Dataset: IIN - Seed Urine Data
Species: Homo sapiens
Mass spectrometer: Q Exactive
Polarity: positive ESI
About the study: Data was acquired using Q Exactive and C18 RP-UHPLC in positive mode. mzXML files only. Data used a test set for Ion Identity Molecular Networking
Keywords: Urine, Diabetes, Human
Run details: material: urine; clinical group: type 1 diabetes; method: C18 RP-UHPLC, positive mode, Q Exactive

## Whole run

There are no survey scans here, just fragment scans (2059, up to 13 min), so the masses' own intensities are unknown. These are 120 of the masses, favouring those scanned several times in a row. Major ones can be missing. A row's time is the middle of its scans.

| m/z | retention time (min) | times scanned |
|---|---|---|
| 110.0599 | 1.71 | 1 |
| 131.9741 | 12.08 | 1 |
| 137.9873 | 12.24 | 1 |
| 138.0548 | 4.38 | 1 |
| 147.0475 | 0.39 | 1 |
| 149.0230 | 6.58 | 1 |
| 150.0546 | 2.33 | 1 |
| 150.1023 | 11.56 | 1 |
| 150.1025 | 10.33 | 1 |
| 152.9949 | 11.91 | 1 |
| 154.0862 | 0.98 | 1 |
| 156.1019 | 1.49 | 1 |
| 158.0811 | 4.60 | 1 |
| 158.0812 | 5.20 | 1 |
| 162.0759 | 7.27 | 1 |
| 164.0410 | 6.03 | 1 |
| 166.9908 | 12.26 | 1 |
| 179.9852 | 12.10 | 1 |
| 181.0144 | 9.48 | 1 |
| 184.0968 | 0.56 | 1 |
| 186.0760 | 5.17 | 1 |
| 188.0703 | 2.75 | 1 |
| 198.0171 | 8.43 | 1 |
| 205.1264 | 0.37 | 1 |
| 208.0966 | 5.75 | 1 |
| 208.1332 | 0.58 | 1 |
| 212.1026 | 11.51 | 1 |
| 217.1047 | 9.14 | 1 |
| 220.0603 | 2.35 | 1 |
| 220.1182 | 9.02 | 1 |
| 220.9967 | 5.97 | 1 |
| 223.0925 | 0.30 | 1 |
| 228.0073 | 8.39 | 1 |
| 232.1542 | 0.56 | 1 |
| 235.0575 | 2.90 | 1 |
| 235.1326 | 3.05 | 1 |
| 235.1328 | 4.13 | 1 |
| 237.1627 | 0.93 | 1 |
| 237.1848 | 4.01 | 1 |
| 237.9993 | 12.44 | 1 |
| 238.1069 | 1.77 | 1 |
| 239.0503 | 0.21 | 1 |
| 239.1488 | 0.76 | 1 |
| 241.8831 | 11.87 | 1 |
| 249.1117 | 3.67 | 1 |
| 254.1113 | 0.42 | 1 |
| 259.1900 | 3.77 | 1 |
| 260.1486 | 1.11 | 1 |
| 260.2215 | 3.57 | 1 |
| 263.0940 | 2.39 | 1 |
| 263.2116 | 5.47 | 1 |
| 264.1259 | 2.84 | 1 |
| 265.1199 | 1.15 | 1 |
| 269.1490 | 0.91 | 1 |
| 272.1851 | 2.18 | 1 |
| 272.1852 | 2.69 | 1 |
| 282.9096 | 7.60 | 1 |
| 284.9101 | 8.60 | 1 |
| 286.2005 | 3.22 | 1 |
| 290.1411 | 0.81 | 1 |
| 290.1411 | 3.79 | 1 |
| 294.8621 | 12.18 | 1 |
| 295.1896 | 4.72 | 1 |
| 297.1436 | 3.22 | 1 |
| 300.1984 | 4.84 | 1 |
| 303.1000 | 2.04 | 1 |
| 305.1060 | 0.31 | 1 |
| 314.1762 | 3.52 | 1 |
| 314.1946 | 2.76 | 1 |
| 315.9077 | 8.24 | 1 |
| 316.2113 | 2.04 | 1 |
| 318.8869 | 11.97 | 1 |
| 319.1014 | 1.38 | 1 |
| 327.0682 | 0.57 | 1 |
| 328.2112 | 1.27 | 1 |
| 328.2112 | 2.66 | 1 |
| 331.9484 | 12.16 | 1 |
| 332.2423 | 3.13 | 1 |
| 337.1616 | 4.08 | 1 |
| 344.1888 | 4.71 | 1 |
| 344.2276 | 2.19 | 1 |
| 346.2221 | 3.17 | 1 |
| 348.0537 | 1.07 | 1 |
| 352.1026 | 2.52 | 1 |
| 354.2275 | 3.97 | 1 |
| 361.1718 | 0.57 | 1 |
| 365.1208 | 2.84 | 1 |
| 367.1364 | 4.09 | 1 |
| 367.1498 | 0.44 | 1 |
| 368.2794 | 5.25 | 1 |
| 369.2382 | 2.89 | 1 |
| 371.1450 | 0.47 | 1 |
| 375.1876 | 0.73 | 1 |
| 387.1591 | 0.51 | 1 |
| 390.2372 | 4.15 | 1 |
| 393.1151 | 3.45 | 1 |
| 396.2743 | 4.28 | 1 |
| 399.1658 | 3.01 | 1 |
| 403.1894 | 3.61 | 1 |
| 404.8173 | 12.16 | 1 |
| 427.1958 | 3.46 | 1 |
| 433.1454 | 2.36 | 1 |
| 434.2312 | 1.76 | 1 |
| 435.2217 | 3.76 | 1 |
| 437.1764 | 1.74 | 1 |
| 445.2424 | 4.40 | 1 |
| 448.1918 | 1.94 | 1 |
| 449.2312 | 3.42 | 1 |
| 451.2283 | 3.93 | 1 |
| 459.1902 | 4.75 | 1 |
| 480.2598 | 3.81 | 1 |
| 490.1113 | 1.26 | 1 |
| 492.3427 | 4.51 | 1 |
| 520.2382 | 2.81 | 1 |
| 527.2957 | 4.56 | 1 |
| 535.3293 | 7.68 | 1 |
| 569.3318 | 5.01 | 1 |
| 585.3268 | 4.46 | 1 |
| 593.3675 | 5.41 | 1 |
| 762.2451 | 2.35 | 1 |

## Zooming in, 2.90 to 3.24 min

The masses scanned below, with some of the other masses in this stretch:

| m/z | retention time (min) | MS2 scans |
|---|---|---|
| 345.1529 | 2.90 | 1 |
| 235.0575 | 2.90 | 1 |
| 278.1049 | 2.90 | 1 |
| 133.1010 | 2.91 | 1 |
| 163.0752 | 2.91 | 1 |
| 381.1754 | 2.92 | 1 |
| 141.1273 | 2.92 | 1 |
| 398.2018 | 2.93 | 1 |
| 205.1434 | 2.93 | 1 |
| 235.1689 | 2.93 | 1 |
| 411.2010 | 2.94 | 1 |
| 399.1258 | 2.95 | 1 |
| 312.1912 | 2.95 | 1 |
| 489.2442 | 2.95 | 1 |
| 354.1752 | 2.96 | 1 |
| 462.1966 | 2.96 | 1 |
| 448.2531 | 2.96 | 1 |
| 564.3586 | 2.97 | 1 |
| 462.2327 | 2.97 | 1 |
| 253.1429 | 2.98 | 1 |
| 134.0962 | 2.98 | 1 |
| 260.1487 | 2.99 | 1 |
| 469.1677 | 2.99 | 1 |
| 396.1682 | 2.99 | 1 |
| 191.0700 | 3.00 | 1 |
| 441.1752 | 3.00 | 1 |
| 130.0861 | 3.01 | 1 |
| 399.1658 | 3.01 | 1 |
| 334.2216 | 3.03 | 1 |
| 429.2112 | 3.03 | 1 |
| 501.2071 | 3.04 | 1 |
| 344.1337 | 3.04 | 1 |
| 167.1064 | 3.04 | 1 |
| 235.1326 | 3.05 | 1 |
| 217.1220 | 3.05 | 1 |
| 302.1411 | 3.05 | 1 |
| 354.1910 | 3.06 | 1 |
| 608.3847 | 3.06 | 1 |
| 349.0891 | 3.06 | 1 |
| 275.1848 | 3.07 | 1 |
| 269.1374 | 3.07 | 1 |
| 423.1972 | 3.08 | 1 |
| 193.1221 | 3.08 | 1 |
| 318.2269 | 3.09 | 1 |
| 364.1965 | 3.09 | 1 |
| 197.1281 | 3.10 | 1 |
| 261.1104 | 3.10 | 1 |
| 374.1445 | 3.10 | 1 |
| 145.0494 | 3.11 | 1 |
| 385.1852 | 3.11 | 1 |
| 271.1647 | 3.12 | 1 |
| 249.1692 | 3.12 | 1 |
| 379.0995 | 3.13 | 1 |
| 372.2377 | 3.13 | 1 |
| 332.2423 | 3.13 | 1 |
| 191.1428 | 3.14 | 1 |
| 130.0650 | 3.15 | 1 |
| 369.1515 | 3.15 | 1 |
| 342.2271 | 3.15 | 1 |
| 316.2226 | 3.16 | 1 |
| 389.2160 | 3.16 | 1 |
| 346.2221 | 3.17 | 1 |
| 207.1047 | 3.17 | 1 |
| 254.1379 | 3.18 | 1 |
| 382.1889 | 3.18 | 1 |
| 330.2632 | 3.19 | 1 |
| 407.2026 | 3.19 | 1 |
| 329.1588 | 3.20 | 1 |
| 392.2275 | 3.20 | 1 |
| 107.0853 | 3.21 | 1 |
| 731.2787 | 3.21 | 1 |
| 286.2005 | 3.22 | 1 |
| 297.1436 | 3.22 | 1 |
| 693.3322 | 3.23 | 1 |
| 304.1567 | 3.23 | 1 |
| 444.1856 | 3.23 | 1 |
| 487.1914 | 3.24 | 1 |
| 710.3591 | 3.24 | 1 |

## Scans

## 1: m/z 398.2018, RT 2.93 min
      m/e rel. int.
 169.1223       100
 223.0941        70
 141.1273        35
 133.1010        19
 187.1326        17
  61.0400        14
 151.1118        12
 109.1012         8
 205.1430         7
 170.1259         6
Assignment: Ion C16H32NO10+, likely [M+NH4]+ of C16H28O10; structure open. Confidence 0.97.
Annotated peaks:
- 109.1012: C8H13+
- 133.1010: C10H13+
- 141.1273: C9H17O+
- 151.1118: C10H15O+
- 169.1223: C10H17O2+
- 187.1326: C10H19O3+
- 205.1430: C10H21O4+

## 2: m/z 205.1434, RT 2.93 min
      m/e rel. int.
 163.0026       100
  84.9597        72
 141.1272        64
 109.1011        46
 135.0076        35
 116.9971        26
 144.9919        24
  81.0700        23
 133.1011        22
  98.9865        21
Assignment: The ion is C10H21O4+. Another ion of the same compound would help confirm this. Much of the strong signal is not assigned to this ion.

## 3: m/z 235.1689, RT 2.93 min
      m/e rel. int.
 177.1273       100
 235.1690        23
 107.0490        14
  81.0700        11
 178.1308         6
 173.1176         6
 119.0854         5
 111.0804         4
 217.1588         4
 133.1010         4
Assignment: The ion is C15H23O2+. Confidence 1.00.
Annotated peaks:
- 81.0700: C6H9+
- 107.0490: C7H7O+
- 119.0854: C9H11+
- 177.1273: C12H17O+ (C3H6O lost)
- 235.1690: precursor

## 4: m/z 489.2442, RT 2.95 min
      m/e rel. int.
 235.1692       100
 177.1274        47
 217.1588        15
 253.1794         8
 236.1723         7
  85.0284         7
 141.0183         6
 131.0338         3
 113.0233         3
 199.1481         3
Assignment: Fragments with one fitting formula: 85.0284 C4H5O2+. Candidate ion formulas, none certain: C22H37N2O10+, score 0.35. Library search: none.

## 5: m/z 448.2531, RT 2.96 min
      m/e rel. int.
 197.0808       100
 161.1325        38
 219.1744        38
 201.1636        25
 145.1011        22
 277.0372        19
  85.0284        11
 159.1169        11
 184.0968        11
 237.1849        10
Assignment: The ion is C21H38NO9+. A better scan would help confirm this. Confidence 0.97.
Annotated peaks:
- 85.0284: C4H5O2+
- 145.1011: C11H13+
- 159.1169: C12H15+
- 161.1325: C12H17+
- 184.0968: C9H14NO3+
- 197.0808: C10H13O4+
- 201.1636: C15H21+
- 219.1744: C15H23O+
- 237.1849: C15H25O2+

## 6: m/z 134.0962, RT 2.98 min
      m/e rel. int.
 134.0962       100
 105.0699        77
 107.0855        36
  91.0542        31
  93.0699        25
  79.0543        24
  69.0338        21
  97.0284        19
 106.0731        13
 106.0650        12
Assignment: The ion is C9H12N+. Confidence 0.99.
Annotated peaks:
- 79.0543: C6H7+ (C3H5N lost)
- 91.0542: C7H7+ (C2H5N lost)
- 93.0699: C7H9+ (C2H3N lost)
- 105.0699: C8H9+ (CH3N lost)
- 106.0650: C7H8N+ (C2H4 lost)
- 107.0855: C8H11+ (HCN lost)
- 134.0962: precursor

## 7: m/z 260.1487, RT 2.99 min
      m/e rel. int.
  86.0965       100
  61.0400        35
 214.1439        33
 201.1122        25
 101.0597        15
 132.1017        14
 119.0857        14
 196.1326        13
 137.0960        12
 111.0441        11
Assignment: Ion C12H22NO5+, likely [M+H]+ of C12H21NO5; structure open. Confidence 0.97. Likely class: Carboxylic acids and derivatives.
Structure candidates for C12H21NO5 [M+H]+, most likely first:
- 6-[(1-carboxy-3-methylbutyl)amino]-6-oxohexanoic acid, CC(C)CC(NC(=O)CCCCC(=O)O)C(=O)O (in silico): 5%
- CCC(C)C(NC(=O)CCCCC(=O)O)C(=O)O (in silico): 5%
- none of these: 90%
Annotated peaks:
- 86.0965: C5H12N+
- 101.0597: C5H9O2+
- 111.0441: C6H7O2+
- 119.0857: C9H11+
- 132.1017: C6H14NO2+
- 137.0960: C9H13O+
- 196.1326: C11H18NO2+ (CH2O2 + H2O lost)
- 201.1122: C10H17O4+ (C2H5NO lost)
- 214.1439: C11H20NO3+ (CH2O2 lost)

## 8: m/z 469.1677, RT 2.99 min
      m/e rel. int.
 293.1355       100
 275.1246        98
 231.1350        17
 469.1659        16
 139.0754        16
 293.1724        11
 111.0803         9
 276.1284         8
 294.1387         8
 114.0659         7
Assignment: Tentative composition C20H30NaO11+. Confidence 0.63.
Annotated peaks:
- 111.0803: C7H11O+
- 139.0754: C8H11O2+
- 231.1350: C13H20NaO2+
- 275.1246: C14H20NaO4+
- 293.1355: C14H22NaO5+
- 293.1724: C15H26NaO4+
- 469.1659: precursor

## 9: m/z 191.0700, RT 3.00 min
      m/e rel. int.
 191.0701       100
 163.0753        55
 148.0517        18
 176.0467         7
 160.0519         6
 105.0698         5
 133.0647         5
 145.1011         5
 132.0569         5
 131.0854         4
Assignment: The ion is C11H11O3+. Confidence 1.00. Likely class: Cinnamic acids and derivatives.
Annotated peaks:
- 105.0698: C8H9+ (C3H2O3 lost)
- 133.0647: C9H9O+ (C2H2O2 lost)
- 148.0517: C9H8O2+•
- 160.0519: C10H8O2+•
- 163.0753: C10H11O2+ (CO lost)
- 176.0467: C10H8O3+•
- 191.0701: precursor

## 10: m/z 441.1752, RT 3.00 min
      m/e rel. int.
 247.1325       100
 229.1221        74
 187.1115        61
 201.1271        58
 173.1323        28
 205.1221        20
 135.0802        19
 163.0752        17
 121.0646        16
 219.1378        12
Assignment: Ion C21H29O10+, likely [M+H]+ of C21H28O10; structure open. Confidence 0.98.
Annotated peaks:
- 121.0646: C8H9O+
- 135.0802: C9H11O+
- 163.0752: C10H11O2+
- 173.1323: C13H17+
- 187.1115: C13H15O+
- 201.1271: C14H17O+
- 205.1221: C13H17O2+
- 219.1378: C14H19O2+
- 229.1221: C15H17O2+
- 247.1325: C15H19O3+

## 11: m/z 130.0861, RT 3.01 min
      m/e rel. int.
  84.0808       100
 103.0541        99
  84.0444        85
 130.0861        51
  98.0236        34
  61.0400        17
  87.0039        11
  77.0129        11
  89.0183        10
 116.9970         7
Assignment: Ion C6H12NO2+, likely [M+H]+ of C6H11NO2; structure open. Confidence 0.77.
Annotated peaks:
- 84.0444: C4H6NO+ (C2H6O lost)
- 84.0808: C5H10N+ (CH2O2 lost)
- 130.0861: precursor

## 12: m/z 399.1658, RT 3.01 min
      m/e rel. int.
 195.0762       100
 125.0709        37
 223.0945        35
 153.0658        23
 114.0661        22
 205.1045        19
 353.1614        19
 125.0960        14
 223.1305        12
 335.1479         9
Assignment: Ion C20H23N4O5+, likely [M+H]+ of C20H22N4O5; structure open. Confidence 0.96. Likely class: Carboxylic acids and derivatives.
Structure candidates for C20H22N4O5 [M+H]+, most likely first:
- O=C(CC1NC(=O)C2CCCN2C1=O)NC(Cc1c[nH]c2ccccc12)C(=O)O (in silico): 21%
- none of these: 79%
Annotated peaks:
- 114.0661: C4H8N3O+
- 125.0709: C6H9N2O+
- 125.0960: C8H13O+
- 153.0658: C7H9N2O2+
- 195.0762: C9H11N2O3+
- 223.0945: C10H13N3O3+•
- 223.1305: C11H17N3O2+•
- 353.1614: C19H21N4O3+ (CH2O2 lost)

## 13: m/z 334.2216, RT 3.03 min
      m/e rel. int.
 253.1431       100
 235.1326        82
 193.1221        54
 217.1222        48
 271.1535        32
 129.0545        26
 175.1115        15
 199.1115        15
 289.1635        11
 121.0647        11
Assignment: Ion C16H32NO6+, likely [M+NH4]+ of C16H28O6; structure open. Confidence 0.94.
Annotated peaks:
- 121.0647: C8H9O+
- 129.0545: C6H9O3+
- 175.1115: C12H15O+
- 217.1222: C14H17O2+
- 235.1326: C14H19O3+
- 253.1431: C14H21O4+
- 271.1535: C14H23O5+
- 289.1635: C14H25O6+ (C2H7N lost)

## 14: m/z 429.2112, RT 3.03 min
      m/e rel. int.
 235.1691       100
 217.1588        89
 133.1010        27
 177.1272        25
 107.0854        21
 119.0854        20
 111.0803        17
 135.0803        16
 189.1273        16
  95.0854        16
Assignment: Level 3: related to the [M+H-H2O]+ ion of Dictamnoside D, CC(C)(O)C1CCC2(CO)C(O)CCC(C)(O)C2C1OC1OC(CO)C(O)C(O)C1O, with -H4 (-4.0313 Da). That gives C21H33O9+. The scaffold is a hypothesis.
Annotated peaks:
- 95.0854: C7H11+
- 107.0854: C8H11+
- 119.0854: C9H11+
- 133.1010: C10H13+
- 135.0803: C9H11O+
- 177.1272: C12H17O+
- 189.1273: C13H17O+
- 217.1588: C15H21O+
- 235.1691: C15H23O2+

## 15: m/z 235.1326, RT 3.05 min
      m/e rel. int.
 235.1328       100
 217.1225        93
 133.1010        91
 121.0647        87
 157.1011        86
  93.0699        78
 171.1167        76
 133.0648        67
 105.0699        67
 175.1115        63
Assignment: The ion is C14H19O3+. Confidence 1.00.
Annotated peaks:
- 93.0699: C7H9+
- 105.0699: C8H9+
- 121.0647: C8H9O+
- 133.0648: C9H9O+
- 133.1010: C10H13+
- 157.1011: C12H13+ (C2H6O3 lost)
- 171.1167: C13H15+ (CH2O2 + H2O lost)
- 175.1115: C12H15O+ (C2H4O2 lost)
- 217.1225: C14H17O2+ (H2O lost)
- 235.1328: precursor

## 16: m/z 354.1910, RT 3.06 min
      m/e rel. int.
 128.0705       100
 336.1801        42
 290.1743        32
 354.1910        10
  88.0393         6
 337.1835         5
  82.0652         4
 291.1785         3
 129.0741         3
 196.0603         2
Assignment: Ion C18H28NO6+, likely [M+H]+ of C18H27NO6; structure open. Confidence 0.86.
Annotated peaks:
- 82.0652: C5H8N+
- 88.0393: C3H6NO2+
- 128.0705: C6H10NO2+
- 290.1743: C17H24NO3+ (CH2O2 + H2O lost)
- 336.1801: C18H26NO5+ (H2O lost)
- 354.1910: precursor

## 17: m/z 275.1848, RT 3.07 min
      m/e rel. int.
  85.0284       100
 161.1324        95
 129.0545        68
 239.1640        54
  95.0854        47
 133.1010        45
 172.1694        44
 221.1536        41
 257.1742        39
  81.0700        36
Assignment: Ion C14H27O5+, likely [M+H]+ of C14H26O5; structure open. Confidence 0.95.
Annotated peaks:
- 81.0700: C6H9+
- 85.0284: C4H5O2+
- 95.0854: C7H11+
- 129.0545: C6H9O3+
- 133.1010: C10H13+
- 161.1324: C12H17+
- 221.1536: C14H21O2+ (3 H2O lost)
- 239.1640: C14H23O3+ (2 H2O lost)
- 257.1742: C14H25O4+ (H2O lost)

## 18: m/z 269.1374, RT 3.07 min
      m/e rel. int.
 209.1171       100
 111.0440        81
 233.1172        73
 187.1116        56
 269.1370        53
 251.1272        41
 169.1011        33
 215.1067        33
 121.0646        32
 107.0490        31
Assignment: The ion is C14H21O5+. Confidence 0.98.
Structure candidates for C14H20O5 [M+H]+, most likely first:
- 5-[5-(4-carboxybutyl)furan-2-yl]pentanoic acid, O=C(O)CCCCc1ccc(CCCCC(=O)O)o1: 5%
- 5-[2-[5-(5-oxooxolan-2-yl)oxolan-2-yl]ethyl]oxolan-2-one, O=C1CCC(CCC2CCC(C3CCC(=O)O3)O2)O1: 5%
- O=C(O)CCCC=CCC1C2CCC(O2)C1C(=O)O: 4%
- none of these: 86%
Annotated peaks:
- 107.0490: C7H7O+
- 111.0440: C6H7O2+
- 121.0646: C8H9O+
- 169.1011: C13H13+
- 187.1116: C13H15O+
- 209.1171: C12H17O3+ (C2H4O2 lost)
- 215.1067: C14H15O2+ (3 H2O lost)
- 233.1172: C14H17O3+ (2 H2O lost)
- 251.1272: C14H19O4+ (H2O lost)
- 269.1370: precursor

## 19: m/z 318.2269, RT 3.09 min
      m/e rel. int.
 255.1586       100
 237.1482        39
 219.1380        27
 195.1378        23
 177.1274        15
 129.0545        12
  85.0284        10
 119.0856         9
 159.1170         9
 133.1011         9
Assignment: Tentative composition C16H32NO5+. A better scan would help confirm this. Confidence 0.69.
Annotated peaks:
- 85.0284: C4H5O2+
- 119.0856: C9H11+
- 129.0545: C6H9O3+
- 133.1011: C10H13+
- 159.1170: C12H15+
- 219.1380: C14H19O2+
- 237.1482: C14H21O3+
- 255.1586: C14H23O4+

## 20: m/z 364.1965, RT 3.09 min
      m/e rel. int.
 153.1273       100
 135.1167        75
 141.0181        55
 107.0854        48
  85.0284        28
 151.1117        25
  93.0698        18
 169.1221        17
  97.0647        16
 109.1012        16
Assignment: Ion C16H30NO8+, likely [M+NH4]+ of C16H26O8; structure open. Confidence 0.97.
Annotated peaks:
- 85.0284: C4H5O2+
- 93.0698: C7H9+
- 97.0647: C6H9O+
- 107.0854: C8H11+
- 109.1012: C8H13+
- 135.1167: C10H15+
- 141.0181: C6H5O4+
- 151.1117: C10H15O+
- 153.1273: C10H17O+
- 169.1221: C10H17O2+

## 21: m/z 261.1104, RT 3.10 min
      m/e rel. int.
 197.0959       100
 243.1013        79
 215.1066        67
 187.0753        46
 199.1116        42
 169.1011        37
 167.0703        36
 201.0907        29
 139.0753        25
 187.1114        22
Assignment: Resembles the [M+H]+ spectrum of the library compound (CC1C(=O)OC2C3=C(CO)C(=O)C=CC3(C)CCC12, m/z 263.1278); the precursor differs by -H2. Likely C15H16O4, observed as [M+H]+. Treat the relationship as a lead only.
Annotated peaks:
- 169.1011: C13H13+ (C2H4O4 lost)
- 187.0753: C12H11O2+ (C3H6O2 lost)
- 187.1114: C13H15O+ (C2H2O3 lost)
- 197.0959: C14H13O+ (CH2O2 + H2O lost)
- 199.1116: C14H15O+ (CH2O3 lost)
- 201.0907: C13H13O2+ (C2H4O2 lost)
- 215.1066: C14H15O2+ (CH2O2 lost)
- 243.1013: C15H15O3+ (H2O lost)

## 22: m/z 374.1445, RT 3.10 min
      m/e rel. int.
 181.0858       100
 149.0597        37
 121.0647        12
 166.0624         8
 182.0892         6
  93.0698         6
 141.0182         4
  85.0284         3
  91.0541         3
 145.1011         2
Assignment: Ion C16H24NO9+, likely [M+NH4]+ of C16H20O9; structure open. Confidence 1.00. Likely class: Organooxygen compounds.
Annotated peaks:
- 93.0698: C7H9+
- 121.0647: C8H9O+
- 149.0597: C9H9O2+
- 181.0858: C10H13O3+

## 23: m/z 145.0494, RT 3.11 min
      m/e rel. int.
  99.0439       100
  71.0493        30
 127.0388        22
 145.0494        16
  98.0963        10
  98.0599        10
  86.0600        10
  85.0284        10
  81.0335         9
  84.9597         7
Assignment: The ion is C6H9O4+. Confidence 1.00.
Annotated peaks:
- 71.0493: C4H7O+ (C2H2O3 lost)
- 81.0335: C5H5O+ (CH2O2 + H2O lost)
- 85.0284: C4H5O2+ (C2H4O2 lost)
- 99.0439: C5H7O2+ (CH2O2 lost)
- 127.0388: C6H7O3+ (H2O lost)
- 145.0494: precursor

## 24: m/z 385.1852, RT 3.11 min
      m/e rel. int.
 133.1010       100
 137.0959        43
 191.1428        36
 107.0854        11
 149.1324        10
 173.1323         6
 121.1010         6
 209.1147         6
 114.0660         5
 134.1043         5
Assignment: Ion C19H29O8+, likely [M+H]+ of C19H28O8; structure open. Confidence 0.92. Likely class: Fatty Acyls.
Structure candidates for C19H28O8 [M+H]+, most likely first:
- CC1=CC(=O)CC(C)(C)C1C=CC(C)OC1OC(C(=O)O)C(O)C(O)C1O (in silico): 13%
- none of these: 87%
Annotated peaks:
- 107.0854: C8H11+
- 121.1010: C9H13+
- 133.1010: C10H13+
- 137.0959: C9H13O+
- 149.1324: C11H17+
- 173.1323: C13H17+
- 191.1428: C13H19O+

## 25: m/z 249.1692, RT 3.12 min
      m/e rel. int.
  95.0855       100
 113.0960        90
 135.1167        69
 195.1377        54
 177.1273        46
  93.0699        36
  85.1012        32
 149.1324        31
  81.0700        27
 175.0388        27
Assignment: Ion C12H25O5+, likely [M+H]+ of C12H24O5; structure open. Confidence 1.00.
Annotated peaks:
- 81.0700: C6H9+
- 85.1012: C6H13+
- 93.0699: C7H9+
- 95.0855: C7H11+
- 113.0960: C7H13O+
- 135.1167: C10H15+
- 149.1324: C11H17+
- 177.1273: C12H17O+
- 195.1377: C12H19O2+ (3 H2O lost)

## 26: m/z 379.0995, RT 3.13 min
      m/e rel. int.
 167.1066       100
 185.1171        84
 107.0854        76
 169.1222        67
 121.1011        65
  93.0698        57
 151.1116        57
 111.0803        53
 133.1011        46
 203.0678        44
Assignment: Elutes with scan 22, and together they fit one molecule, C16H20O9, as [M+NH4]+ there and [M+Na]+ here. The ion is then C16H20NaO9+.
Annotated peaks:
- 93.0698: C7H9+
- 107.0854: C8H11+
- 111.0803: C7H11O+
- 121.1011: C9H13+
- 133.1011: C10H13+
- 151.1116: C10H15O+
- 167.1066: C10H15O2+
- 169.1222: C10H17O2+
- 185.1171: C10H17O3+
- 203.0678: C10H12NaO3+

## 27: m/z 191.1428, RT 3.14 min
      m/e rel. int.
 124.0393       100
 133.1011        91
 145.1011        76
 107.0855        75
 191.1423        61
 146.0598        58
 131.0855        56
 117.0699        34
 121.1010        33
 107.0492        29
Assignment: The ion is C13H19O+. Confidence 1.00.
Annotated peaks:
- 107.0492: C7H7O+ (C6H12 lost)
- 107.0855: C8H11+ (C5H8O lost)
- 117.0699: C9H9+ (C4H10O lost)
- 121.1010: C9H13+ (C4H6O lost)
- 131.0855: C10H11+ (C3H8O lost)
- 133.1011: C10H13+ (C3H6O lost)
- 145.1011: C11H13+ (C2H6O lost)
- 191.1423: precursor

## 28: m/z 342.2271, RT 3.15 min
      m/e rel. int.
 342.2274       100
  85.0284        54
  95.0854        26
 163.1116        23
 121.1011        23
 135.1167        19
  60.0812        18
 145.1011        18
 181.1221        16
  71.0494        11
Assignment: acylcarnitine; CAR 11:2;O; C18H31NO5; [M+H]+.
Annotated peaks:
- 60.0812: C3H10N+
- 71.0494: C4H7O+
- 85.0284: C4H5O2+
- 95.0854: C7H11+
- 121.1011: C9H13+
- 135.1167: C10H15+
- 145.1011: C11H13+
- 163.1116: C11H15O+
- 181.1221: C11H17O2+
- 342.2274: precursor

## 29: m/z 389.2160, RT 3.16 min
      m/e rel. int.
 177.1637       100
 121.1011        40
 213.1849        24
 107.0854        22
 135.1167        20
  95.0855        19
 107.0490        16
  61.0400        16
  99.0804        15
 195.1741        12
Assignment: Ion C19H33O8+, likely [M+H]+ of C19H32O8; structure open. Confidence 0.85.
Annotated peaks:
- 95.0855: C7H11+
- 99.0804: C6H11O+
- 107.0490: C7H7O+
- 107.0854: C8H11+
- 121.1011: C9H13+
- 135.1167: C10H15+
- 177.1637: C13H21+
- 195.1741: C13H23O+
- 213.1849: C13H25O2+

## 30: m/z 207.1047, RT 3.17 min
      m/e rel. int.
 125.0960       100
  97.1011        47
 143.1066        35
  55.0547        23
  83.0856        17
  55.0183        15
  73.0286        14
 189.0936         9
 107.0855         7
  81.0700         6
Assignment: Ion C9H19O3S+, likely [M+H]+ of C9H18O3S; structure open. Confidence 0.97.
Structure candidates for C9H18O3S [M+H]+, most likely first:
- C[S+]([O-])CCCCCCCC(=O)O (in silico): 12%
- none of these: 88%
Annotated peaks:
- 55.0183: C3H3O+
- 55.0547: C4H7+
- 73.0286: C3H5O2+
- 81.0700: C6H9+
- 83.0856: C6H11+
- 97.1011: C7H13+
- 107.0855: C8H11+
- 125.0960: C8H13O+
- 143.1066: C8H15O2+ (CH4OS lost)
- 189.0936: C9H17O2S+ (H2O lost)

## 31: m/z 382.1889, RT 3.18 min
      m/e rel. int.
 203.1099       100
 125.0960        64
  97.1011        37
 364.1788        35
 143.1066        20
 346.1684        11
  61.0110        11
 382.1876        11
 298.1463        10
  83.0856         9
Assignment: Tentative composition C16H32NO7S+. Confidence 0.51.
Annotated peaks:
- 61.0110: C2H5S+
- 83.0856: C6H11+
- 97.1011: C7H13+
- 125.0960: C8H13O+
- 143.1066: C8H15O2+
- 203.1099: C10H19O2S+
- 298.1463: C15H24NO3S+
- 346.1684: C16H28NO5S+ (2 H2O lost)
- 364.1788: C16H30NO6S+ (H2O lost)
- 382.1876: precursor

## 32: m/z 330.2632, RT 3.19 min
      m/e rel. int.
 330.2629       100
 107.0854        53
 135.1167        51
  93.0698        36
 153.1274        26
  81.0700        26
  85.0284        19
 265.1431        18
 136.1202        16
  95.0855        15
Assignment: Tentative composition C18H36NO4+. Confidence 0.80.
Annotated peaks:
- 81.0700: C6H9+
- 85.0284: C4H5O2+
- 93.0698: C7H9+
- 95.0855: C7H11+
- 107.0854: C8H11+
- 135.1167: C10H15+
- 153.1274: C10H17O+
- 330.2629: precursor

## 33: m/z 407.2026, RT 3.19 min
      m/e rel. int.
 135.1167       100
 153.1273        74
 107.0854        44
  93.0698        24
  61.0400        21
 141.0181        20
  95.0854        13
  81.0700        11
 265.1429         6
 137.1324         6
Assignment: Fragments with one fitting formula: 153.1273 C10H17O+, 137.1324 C10H17+, 135.1167 C10H15+, 107.0854 C8H11+, 95.0854 C7H11+, 93.0698 C7H9+, 81.0700 C6H9+. Candidate ion formulas, none certain: C17H31N2O9+, score 0.33; C20H32NaO7+, score 0.09. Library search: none.

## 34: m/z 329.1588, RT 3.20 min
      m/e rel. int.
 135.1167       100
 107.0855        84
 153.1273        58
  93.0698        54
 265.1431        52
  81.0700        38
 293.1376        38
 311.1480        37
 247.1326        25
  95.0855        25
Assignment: The ion is C16H25O7+. Confidence 0.98.
Annotated peaks:
- 81.0700: C6H9+
- 93.0698: C7H9+
- 95.0855: C7H11+
- 107.0855: C8H11+
- 135.1167: C10H15+
- 153.1273: C10H17O+
- 247.1326: C15H19O3+
- 265.1431: C15H21O4+ (CH2O2 + H2O lost)
- 293.1376: C16H21O5+ (2 H2O lost)
- 311.1480: C16H23O6+ (H2O lost)

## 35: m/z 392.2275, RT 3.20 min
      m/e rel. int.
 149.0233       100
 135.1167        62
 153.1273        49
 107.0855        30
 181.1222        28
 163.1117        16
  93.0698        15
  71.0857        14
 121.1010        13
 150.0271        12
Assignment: Ion C18H34NO8+, likely [M+NH4]+ of C18H30O8; structure open. A better scan would help confirm this. Confidence 0.91.
Annotated peaks:
- 71.0857: C5H11+
- 93.0698: C7H9+
- 107.0855: C8H11+
- 121.1010: C9H13+
- 135.1167: C10H15+
- 149.0233: C8H5O3+
- 153.1273: C10H17O+
- 163.1117: C11H15O+
- 181.1222: C11H17O2+

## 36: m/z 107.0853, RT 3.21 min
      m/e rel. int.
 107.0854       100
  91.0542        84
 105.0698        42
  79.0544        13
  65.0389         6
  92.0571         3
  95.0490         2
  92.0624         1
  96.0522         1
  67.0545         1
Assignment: The ion is C8H11+. Confidence 1.00.
Annotated peaks:
- 65.0389: C5H5+ (C3H6 lost)
- 79.0544: C6H7+ (C2H4 lost)
- 91.0542: C7H7+ (CH4 lost)
- 107.0854: precursor

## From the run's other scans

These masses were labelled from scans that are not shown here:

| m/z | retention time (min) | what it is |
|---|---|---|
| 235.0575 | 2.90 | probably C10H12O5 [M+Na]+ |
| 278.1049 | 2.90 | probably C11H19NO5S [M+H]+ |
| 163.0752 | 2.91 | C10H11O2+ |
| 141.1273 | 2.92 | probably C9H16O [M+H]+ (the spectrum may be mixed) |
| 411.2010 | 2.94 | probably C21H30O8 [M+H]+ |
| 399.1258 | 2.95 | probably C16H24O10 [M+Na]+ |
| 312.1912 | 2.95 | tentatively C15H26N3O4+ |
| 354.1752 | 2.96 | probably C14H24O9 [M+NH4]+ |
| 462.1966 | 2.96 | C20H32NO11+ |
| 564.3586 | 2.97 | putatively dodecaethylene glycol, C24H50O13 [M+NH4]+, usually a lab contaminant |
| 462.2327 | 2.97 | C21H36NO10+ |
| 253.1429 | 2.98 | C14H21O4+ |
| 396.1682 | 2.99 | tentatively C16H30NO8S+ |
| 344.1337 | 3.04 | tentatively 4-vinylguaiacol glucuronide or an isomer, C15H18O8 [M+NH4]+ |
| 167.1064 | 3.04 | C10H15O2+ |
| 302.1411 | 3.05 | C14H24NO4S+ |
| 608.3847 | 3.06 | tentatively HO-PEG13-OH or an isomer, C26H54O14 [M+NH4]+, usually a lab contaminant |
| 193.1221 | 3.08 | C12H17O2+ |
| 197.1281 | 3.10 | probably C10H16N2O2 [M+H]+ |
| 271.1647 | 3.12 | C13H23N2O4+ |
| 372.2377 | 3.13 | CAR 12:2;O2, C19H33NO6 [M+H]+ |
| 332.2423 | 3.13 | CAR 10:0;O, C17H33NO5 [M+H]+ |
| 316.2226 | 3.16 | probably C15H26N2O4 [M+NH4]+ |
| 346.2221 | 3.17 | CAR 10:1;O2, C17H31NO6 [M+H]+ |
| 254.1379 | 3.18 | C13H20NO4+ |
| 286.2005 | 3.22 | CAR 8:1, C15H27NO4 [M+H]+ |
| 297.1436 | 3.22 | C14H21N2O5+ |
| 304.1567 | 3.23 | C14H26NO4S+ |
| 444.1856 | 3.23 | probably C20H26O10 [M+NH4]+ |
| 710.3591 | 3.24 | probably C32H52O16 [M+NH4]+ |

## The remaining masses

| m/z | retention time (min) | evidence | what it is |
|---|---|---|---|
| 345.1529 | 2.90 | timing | probably [M+H-2H2O]+ of the molecule that gives 398.2018 (C16H28O10) |
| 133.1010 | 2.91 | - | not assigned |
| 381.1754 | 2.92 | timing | probably [M+H]+ of the molecule that gives 398.2018 (C16H28O10) |
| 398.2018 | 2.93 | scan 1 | probably C16H28O10 [M+NH4]+ |
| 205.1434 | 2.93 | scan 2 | probably C10H21O4+ (the spectrum may be mixed) |
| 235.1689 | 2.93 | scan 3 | C15H23O2+ |
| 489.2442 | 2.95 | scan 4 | not assigned |
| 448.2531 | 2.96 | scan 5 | probably C21H38NO9+ |
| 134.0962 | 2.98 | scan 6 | C9H12N+ |
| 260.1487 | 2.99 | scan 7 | probably C12H21NO5 [M+H]+ |
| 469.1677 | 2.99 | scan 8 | tentatively C20H30NaO11+ |
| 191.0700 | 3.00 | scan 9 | C11H11O3+ |
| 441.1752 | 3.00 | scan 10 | probably C21H28O10 [M+H]+ |
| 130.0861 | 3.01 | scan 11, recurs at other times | probably C6H11NO2 [M+H]+ (perhaps background, or a peak's tail) |
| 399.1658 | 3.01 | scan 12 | probably C20H22N4O5 [M+H]+ |
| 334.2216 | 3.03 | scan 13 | probably C16H28O6 [M+NH4]+ |
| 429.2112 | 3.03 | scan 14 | C21H33O9+ |
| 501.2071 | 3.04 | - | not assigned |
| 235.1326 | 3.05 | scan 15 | C14H19O3+ |
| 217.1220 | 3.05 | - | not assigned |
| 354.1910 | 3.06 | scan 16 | probably C18H27NO6 [M+H]+ |
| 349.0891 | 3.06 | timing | probably [M+Na]+ of the molecule that gives 344.1337 (tentatively 4-vinylguaiacol glucuronide or an isomer) |
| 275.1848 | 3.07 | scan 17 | probably C14H26O5 [M+H]+ |
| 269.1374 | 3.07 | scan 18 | C14H21O5+ |
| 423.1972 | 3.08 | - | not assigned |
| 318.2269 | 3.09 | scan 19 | tentatively C16H32NO5+ |
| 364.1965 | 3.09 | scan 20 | probably C16H26O8 [M+NH4]+ |
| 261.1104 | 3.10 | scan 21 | probably C15H16O4 [M+H]+ |
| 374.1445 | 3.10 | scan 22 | probably C16H20O9 [M+NH4]+ |
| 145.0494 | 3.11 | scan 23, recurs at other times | C6H9O4+ (perhaps background, or a peak's tail) |
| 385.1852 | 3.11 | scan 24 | probably C19H28O8 [M+H]+ |
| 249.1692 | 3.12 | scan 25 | probably C12H24O5 [M+H]+ |
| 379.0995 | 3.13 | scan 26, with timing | probably [M+Na]+ of the molecule that gives 374.1445 (C16H20O9) |
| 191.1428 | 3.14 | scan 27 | C13H19O+ |
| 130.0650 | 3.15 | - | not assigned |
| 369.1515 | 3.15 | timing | probably [M+Na]+ of the molecule that gives 364.1965 (C16H26O8) |
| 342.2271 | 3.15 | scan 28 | CAR 11:2;O, C18H31NO5 [M+H]+ |
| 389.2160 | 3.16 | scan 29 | probably C19H32O8 [M+H]+ |
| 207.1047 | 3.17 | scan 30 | probably C9H18O3S [M+H]+ |
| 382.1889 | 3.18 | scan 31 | tentatively C16H32NO7S+ |
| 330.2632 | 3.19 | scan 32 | tentatively C18H36NO4+ |
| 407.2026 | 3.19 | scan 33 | not assigned |
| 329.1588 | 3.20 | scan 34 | C16H25O7+ |
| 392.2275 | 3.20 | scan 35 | probably C18H30O8 [M+NH4]+ |
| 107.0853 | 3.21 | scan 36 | C8H11+ |
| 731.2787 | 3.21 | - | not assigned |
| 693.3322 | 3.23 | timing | probably [M+H]+ of the molecule that gives 710.3591 (C32H52O16) |
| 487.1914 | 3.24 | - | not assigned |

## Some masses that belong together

- At 2.93 min, 3 masses probably come from one molecule, C16H28O10: 398.2018 [M+NH4]+, 381.1754 [M+H]+ and 345.1529 [M+H-2H2O]+.
- At 3.04 min, 2 masses probably come from one molecule, tentatively 4-vinylguaiacol glucuronide or an isomer (C15H18O8): 344.1337 [M+NH4]+ and 349.0891 [M+Na]+.
- At 3.09 min, 2 masses probably come from one molecule, C16H26O8: 364.1965 [M+NH4]+ and 369.1515 [M+Na]+.
- At 3.10 min, 2 masses probably come from one molecule, C16H20O9: 374.1445 [M+NH4]+ and 379.0995 [M+Na]+.
- At 3.24 min, 2 masses probably come from one molecule, C32H52O16: 710.3591 [M+NH4]+ and 693.3322 [M+H]+.